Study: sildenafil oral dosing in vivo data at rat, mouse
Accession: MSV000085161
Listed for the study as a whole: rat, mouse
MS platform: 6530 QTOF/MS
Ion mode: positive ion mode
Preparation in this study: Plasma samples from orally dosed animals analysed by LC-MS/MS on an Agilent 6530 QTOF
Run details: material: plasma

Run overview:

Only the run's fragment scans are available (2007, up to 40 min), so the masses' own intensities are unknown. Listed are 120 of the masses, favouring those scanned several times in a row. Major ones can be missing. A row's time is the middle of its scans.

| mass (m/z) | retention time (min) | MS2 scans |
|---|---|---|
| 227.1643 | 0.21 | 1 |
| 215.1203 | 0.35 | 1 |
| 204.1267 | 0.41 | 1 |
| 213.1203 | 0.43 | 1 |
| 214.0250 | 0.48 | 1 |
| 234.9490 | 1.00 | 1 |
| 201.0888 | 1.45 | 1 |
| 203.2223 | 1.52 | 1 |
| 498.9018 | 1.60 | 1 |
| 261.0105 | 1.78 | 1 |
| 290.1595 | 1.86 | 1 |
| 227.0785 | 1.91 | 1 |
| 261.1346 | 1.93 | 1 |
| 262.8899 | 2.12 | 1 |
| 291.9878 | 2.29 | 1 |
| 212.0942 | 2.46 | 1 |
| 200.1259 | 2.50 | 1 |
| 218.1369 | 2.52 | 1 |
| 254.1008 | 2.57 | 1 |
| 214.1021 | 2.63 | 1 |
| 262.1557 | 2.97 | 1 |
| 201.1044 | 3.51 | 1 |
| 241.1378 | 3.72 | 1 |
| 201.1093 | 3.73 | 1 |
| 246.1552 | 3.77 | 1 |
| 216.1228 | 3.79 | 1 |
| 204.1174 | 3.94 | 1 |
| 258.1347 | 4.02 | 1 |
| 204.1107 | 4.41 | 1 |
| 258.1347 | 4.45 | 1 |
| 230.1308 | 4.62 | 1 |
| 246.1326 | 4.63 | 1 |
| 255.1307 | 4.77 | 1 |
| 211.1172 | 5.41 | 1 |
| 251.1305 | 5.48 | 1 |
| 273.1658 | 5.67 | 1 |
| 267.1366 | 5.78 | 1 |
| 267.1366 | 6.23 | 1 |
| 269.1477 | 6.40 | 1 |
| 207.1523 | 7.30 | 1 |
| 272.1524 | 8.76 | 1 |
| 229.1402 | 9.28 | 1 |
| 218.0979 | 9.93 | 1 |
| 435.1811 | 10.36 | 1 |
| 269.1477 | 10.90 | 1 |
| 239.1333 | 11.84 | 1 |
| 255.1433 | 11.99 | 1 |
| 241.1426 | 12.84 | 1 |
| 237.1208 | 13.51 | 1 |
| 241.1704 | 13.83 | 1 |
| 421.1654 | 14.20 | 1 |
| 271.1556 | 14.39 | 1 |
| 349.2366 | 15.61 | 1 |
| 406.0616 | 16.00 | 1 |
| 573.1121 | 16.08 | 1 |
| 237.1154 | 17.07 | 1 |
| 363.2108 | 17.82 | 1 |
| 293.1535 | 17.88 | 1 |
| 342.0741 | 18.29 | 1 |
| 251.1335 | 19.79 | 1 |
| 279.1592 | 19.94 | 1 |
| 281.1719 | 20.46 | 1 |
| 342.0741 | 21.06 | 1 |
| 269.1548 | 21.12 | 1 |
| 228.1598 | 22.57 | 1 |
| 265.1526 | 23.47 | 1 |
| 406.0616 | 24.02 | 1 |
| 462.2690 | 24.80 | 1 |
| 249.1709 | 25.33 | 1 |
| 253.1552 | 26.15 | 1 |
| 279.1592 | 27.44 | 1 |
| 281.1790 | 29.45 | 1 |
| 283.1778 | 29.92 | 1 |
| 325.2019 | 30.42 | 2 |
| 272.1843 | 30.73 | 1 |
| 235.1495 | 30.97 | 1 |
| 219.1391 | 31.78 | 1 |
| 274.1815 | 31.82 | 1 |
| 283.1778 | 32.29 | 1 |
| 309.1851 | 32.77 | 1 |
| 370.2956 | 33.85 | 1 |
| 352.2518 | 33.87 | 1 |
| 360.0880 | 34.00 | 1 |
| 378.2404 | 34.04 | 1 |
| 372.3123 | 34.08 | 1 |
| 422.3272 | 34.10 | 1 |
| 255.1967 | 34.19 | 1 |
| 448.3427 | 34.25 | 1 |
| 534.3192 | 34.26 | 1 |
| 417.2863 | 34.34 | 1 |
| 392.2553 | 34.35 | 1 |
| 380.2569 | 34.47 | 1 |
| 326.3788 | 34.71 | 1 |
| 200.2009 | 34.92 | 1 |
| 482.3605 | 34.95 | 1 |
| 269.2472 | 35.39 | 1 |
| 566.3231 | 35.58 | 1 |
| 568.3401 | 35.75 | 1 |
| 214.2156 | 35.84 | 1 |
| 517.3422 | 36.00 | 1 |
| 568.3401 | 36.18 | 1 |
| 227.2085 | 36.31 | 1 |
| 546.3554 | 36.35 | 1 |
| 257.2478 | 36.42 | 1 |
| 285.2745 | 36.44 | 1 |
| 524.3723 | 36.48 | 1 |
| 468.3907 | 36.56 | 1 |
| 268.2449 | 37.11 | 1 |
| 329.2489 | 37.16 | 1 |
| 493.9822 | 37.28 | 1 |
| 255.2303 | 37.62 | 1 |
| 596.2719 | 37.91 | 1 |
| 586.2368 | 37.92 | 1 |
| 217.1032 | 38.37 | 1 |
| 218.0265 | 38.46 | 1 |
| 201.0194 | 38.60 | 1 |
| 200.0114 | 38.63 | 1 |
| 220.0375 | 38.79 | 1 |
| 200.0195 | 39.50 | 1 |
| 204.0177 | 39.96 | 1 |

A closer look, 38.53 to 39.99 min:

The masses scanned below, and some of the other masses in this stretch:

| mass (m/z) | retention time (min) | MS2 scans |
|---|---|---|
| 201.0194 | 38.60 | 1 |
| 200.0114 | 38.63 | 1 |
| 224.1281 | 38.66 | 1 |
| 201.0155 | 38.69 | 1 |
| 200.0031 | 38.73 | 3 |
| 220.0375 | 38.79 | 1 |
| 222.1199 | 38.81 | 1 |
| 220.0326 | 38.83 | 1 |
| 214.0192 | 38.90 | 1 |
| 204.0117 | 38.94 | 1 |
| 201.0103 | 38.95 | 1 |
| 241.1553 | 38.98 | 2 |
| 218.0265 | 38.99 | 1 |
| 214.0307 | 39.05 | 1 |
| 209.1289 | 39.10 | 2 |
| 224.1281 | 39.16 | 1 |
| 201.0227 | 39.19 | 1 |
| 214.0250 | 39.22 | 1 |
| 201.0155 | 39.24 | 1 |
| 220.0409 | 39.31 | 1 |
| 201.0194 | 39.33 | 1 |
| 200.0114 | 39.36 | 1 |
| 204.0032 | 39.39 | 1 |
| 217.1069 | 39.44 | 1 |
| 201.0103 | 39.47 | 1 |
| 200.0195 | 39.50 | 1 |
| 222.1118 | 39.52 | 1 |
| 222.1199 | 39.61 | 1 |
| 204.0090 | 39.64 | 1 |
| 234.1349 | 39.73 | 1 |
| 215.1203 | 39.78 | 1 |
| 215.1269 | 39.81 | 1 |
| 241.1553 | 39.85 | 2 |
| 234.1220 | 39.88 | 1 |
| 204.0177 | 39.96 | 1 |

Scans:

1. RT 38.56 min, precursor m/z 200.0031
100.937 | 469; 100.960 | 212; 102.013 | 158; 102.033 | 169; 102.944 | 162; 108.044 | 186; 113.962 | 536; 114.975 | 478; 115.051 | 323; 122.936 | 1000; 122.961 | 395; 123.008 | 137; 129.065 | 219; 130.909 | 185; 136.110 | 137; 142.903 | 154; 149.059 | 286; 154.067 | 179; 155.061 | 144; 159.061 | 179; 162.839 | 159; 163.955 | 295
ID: Unknown.

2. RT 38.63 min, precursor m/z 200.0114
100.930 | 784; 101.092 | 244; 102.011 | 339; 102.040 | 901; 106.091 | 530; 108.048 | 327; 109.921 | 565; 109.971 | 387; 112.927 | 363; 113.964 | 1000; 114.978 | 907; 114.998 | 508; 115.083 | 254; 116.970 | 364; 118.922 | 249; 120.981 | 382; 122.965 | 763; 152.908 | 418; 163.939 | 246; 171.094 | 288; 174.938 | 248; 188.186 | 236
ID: Likely inorganic or metal-containing ion. Estimated probability 0.65.

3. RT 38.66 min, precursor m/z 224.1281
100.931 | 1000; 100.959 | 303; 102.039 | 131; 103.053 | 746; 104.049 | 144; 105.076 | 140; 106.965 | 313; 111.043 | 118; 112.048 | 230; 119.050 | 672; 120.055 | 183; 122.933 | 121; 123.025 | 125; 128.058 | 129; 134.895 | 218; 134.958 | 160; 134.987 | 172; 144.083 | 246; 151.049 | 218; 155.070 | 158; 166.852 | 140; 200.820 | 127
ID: Fragment formulas: 155.070 C8H11O3+, 119.050 C8H7O+, 103.053 C8H7+. Best ion formula, uncertain: C12H18NO3+. Much of the strong signal is not assigned to this ion.

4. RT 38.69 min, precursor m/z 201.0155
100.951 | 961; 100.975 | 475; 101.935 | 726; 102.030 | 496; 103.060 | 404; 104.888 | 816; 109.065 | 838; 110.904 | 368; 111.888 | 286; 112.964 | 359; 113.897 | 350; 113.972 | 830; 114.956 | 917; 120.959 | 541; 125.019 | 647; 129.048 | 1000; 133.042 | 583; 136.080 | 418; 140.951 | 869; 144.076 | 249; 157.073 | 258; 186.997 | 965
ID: Unassigned.

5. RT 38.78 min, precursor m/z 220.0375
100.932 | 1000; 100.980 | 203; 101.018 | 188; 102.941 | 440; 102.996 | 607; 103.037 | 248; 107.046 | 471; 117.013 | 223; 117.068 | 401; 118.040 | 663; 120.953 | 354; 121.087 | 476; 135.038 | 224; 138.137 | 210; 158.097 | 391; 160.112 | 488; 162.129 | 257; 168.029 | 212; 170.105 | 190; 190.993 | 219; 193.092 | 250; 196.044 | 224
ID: Unassigned.

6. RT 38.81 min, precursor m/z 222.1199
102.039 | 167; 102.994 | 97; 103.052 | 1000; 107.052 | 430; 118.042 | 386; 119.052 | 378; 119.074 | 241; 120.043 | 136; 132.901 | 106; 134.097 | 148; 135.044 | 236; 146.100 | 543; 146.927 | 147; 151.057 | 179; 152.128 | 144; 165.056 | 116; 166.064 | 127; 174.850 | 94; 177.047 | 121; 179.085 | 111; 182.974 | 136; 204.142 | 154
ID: No annotation.

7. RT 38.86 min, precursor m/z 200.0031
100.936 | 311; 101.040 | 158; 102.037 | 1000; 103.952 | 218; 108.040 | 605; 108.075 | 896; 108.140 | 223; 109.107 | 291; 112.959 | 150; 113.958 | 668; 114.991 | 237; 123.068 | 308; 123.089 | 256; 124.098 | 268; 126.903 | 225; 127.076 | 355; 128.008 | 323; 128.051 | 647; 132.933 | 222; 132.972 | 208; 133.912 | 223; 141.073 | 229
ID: Unknown.

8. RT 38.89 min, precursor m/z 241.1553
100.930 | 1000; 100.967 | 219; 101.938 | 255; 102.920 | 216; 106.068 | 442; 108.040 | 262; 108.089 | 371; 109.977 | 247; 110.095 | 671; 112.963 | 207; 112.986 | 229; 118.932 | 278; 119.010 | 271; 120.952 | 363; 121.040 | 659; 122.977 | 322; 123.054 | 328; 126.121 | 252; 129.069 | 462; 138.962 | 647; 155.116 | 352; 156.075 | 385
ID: Best ion formula, uncertain: C12H21N2O3+. This scan alone may not settle the call. Much of the strong signal is not assigned to this ion.

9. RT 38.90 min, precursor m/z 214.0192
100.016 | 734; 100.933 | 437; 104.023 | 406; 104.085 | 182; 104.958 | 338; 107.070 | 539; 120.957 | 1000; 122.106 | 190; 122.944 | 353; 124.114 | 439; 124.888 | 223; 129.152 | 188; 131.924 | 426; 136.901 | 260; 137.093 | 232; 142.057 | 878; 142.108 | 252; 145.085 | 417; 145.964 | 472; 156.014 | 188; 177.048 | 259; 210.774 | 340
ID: Not annotated.

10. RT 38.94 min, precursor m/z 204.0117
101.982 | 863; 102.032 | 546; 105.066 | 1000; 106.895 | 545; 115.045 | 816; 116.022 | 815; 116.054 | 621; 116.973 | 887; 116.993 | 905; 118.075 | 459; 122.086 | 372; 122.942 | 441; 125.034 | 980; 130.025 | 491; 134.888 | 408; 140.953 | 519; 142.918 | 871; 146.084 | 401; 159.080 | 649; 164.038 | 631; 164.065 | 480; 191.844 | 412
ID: Not annotated.

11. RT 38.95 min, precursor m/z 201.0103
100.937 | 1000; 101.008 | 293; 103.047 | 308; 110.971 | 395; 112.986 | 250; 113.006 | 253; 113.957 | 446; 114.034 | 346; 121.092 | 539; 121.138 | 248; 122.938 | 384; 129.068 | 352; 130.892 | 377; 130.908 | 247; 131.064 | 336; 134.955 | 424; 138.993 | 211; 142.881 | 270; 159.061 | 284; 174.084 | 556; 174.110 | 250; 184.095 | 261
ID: Not annotated.

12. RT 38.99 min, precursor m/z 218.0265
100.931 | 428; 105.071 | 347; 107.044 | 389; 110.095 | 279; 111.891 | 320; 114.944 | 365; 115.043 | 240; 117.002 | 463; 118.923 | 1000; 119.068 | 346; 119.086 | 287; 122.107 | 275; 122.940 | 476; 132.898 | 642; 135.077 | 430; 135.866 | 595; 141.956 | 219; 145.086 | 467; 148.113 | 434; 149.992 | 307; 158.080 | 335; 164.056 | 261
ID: Unassigned.

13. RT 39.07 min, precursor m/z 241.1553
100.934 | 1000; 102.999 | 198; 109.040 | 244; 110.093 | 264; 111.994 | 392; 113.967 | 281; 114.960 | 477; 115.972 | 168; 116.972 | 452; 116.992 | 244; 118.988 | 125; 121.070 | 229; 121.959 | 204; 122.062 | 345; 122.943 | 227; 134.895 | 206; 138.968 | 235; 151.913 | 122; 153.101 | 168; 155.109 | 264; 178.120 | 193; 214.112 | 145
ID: Best ion formula, uncertain: C12H21N2O3+. This scan alone may not settle the call. Much of the strong signal is not assigned to this ion.

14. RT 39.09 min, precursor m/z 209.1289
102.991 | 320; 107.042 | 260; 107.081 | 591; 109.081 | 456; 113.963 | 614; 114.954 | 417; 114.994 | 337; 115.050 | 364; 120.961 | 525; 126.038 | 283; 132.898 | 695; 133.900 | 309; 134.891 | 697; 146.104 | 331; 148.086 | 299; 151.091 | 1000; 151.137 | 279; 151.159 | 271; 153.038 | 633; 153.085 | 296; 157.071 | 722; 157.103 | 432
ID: By mass alone: 115.050 C4H7N2O2+.

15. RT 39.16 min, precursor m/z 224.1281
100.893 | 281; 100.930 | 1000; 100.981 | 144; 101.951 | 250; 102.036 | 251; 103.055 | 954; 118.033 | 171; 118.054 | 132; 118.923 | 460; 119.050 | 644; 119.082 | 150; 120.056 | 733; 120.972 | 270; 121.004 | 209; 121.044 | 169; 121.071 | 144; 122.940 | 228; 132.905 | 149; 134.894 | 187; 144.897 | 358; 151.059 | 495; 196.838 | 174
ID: Best ion formula, uncertain: C12H18NO3+. Much of the strong signal is not assigned to this ion.

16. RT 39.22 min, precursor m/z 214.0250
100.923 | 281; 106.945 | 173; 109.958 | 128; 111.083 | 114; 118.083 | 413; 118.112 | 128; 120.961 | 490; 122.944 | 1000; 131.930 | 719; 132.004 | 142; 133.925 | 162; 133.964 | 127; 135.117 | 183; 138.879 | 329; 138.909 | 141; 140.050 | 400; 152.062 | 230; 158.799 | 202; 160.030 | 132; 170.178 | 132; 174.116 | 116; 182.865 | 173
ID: No confident match or formula.

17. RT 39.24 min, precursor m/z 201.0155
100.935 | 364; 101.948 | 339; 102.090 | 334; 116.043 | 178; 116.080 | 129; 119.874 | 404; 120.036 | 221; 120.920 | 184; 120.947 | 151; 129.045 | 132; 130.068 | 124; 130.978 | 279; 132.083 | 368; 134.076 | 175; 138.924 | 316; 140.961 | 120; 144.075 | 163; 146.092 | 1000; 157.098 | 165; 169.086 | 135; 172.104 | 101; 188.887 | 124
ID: Unassigned.

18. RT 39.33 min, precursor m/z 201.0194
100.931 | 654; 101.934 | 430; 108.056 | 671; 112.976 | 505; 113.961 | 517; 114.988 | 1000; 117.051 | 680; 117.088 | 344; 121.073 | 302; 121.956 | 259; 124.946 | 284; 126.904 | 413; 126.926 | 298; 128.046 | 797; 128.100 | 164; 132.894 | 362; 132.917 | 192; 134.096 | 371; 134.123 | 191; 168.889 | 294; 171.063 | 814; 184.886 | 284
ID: Best ion formula, uncertain: C9H7ClN2Na+. Much of the strong signal is not assigned to this ion.

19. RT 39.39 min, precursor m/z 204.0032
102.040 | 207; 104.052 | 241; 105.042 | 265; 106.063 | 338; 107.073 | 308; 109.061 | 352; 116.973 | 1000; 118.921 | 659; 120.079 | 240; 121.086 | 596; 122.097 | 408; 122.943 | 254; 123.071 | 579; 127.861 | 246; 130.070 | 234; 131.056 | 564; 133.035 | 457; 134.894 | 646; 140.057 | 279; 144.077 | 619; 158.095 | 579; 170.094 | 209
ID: No annotation.

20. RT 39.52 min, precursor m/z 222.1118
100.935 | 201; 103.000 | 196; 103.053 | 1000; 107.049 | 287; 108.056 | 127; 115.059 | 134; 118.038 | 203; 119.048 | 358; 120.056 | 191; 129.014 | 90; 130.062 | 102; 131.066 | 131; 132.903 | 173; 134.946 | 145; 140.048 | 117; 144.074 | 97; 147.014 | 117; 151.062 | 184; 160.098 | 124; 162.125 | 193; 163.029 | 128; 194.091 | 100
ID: Best ion formula, uncertain: C12H16NO3+.

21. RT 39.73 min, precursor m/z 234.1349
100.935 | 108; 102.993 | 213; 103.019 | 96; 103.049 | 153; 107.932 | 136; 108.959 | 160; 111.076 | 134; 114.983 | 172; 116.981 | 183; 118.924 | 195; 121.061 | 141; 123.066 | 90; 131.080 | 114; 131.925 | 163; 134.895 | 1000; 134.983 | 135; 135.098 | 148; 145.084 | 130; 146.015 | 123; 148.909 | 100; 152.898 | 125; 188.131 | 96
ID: No annotation.

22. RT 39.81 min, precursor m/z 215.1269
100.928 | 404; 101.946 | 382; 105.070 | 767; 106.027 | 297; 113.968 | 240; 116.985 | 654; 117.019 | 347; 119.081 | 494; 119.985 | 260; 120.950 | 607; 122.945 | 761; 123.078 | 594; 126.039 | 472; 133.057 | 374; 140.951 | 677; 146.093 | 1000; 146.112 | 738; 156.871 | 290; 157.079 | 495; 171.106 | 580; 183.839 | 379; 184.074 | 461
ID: By mass alone: 117.019 C4H5O4+.

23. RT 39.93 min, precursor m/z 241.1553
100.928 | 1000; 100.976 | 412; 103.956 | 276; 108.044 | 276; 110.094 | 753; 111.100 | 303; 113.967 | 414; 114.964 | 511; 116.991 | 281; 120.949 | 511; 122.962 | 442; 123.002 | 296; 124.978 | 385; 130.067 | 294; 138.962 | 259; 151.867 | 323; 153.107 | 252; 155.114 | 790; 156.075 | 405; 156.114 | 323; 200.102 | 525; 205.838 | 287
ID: Best ion formula, uncertain: C12H21N2O3+. This scan alone may not settle the call. Much of the strong signal is not assigned to this ion.

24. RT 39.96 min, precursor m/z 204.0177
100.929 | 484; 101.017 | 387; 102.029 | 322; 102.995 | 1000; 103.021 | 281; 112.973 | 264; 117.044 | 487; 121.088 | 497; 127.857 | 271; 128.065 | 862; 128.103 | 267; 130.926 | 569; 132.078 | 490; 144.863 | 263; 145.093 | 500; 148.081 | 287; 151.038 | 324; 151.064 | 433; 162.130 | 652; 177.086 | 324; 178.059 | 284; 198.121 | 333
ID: No confident match or formula.

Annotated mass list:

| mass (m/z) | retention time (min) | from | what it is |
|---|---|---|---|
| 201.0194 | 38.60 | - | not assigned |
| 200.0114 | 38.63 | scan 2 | probably an inorganic or metal-containing ion |
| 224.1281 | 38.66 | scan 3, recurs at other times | tentatively C12H18NO3+ (the spectrum may be mixed) (perhaps background, or a peak's tail) |
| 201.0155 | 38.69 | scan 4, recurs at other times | not assigned (perhaps background, or a peak's tail) |
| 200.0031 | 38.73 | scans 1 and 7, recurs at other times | not assigned (perhaps background, or a peak's tail) |
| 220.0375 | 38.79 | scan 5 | not assigned |
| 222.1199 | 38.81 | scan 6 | not assigned |
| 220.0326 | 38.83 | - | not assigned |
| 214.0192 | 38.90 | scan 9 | not assigned |
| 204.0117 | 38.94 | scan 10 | not assigned |
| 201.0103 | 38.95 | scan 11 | not assigned |
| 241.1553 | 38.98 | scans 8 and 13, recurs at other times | tentatively C12H21N2O3+ (the spectrum may be mixed) (perhaps background, or a peak's tail) |
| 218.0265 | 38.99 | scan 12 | not assigned |
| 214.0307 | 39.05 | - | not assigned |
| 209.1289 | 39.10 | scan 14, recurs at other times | not assigned (perhaps background, or a peak's tail) |
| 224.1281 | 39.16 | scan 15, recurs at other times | tentatively C12H18NO3+ (the spectrum may be mixed) (perhaps background, or a peak's tail) |
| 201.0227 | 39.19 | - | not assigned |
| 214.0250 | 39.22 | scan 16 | not assigned |
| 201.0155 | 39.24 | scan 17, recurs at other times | not assigned (perhaps background, or a peak's tail) |
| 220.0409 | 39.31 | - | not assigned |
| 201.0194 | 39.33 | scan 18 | tentatively C9H7ClN2Na+ (the spectrum may be mixed) |
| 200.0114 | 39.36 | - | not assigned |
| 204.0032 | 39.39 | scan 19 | not assigned |
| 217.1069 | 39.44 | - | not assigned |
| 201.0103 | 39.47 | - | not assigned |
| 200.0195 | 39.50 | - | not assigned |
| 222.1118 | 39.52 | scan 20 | tentatively C12H16NO3+ |
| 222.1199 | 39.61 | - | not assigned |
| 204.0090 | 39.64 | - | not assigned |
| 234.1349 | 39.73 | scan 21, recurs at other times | not assigned (perhaps background, or a peak's tail) |
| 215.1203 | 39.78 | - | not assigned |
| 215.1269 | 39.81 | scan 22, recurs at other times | not assigned (perhaps background, or a peak's tail) |
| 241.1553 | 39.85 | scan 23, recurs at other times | tentatively C12H21N2O3+ (the spectrum may be mixed) (perhaps background, or a peak's tail) |
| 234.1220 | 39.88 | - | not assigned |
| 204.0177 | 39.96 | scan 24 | not assigned |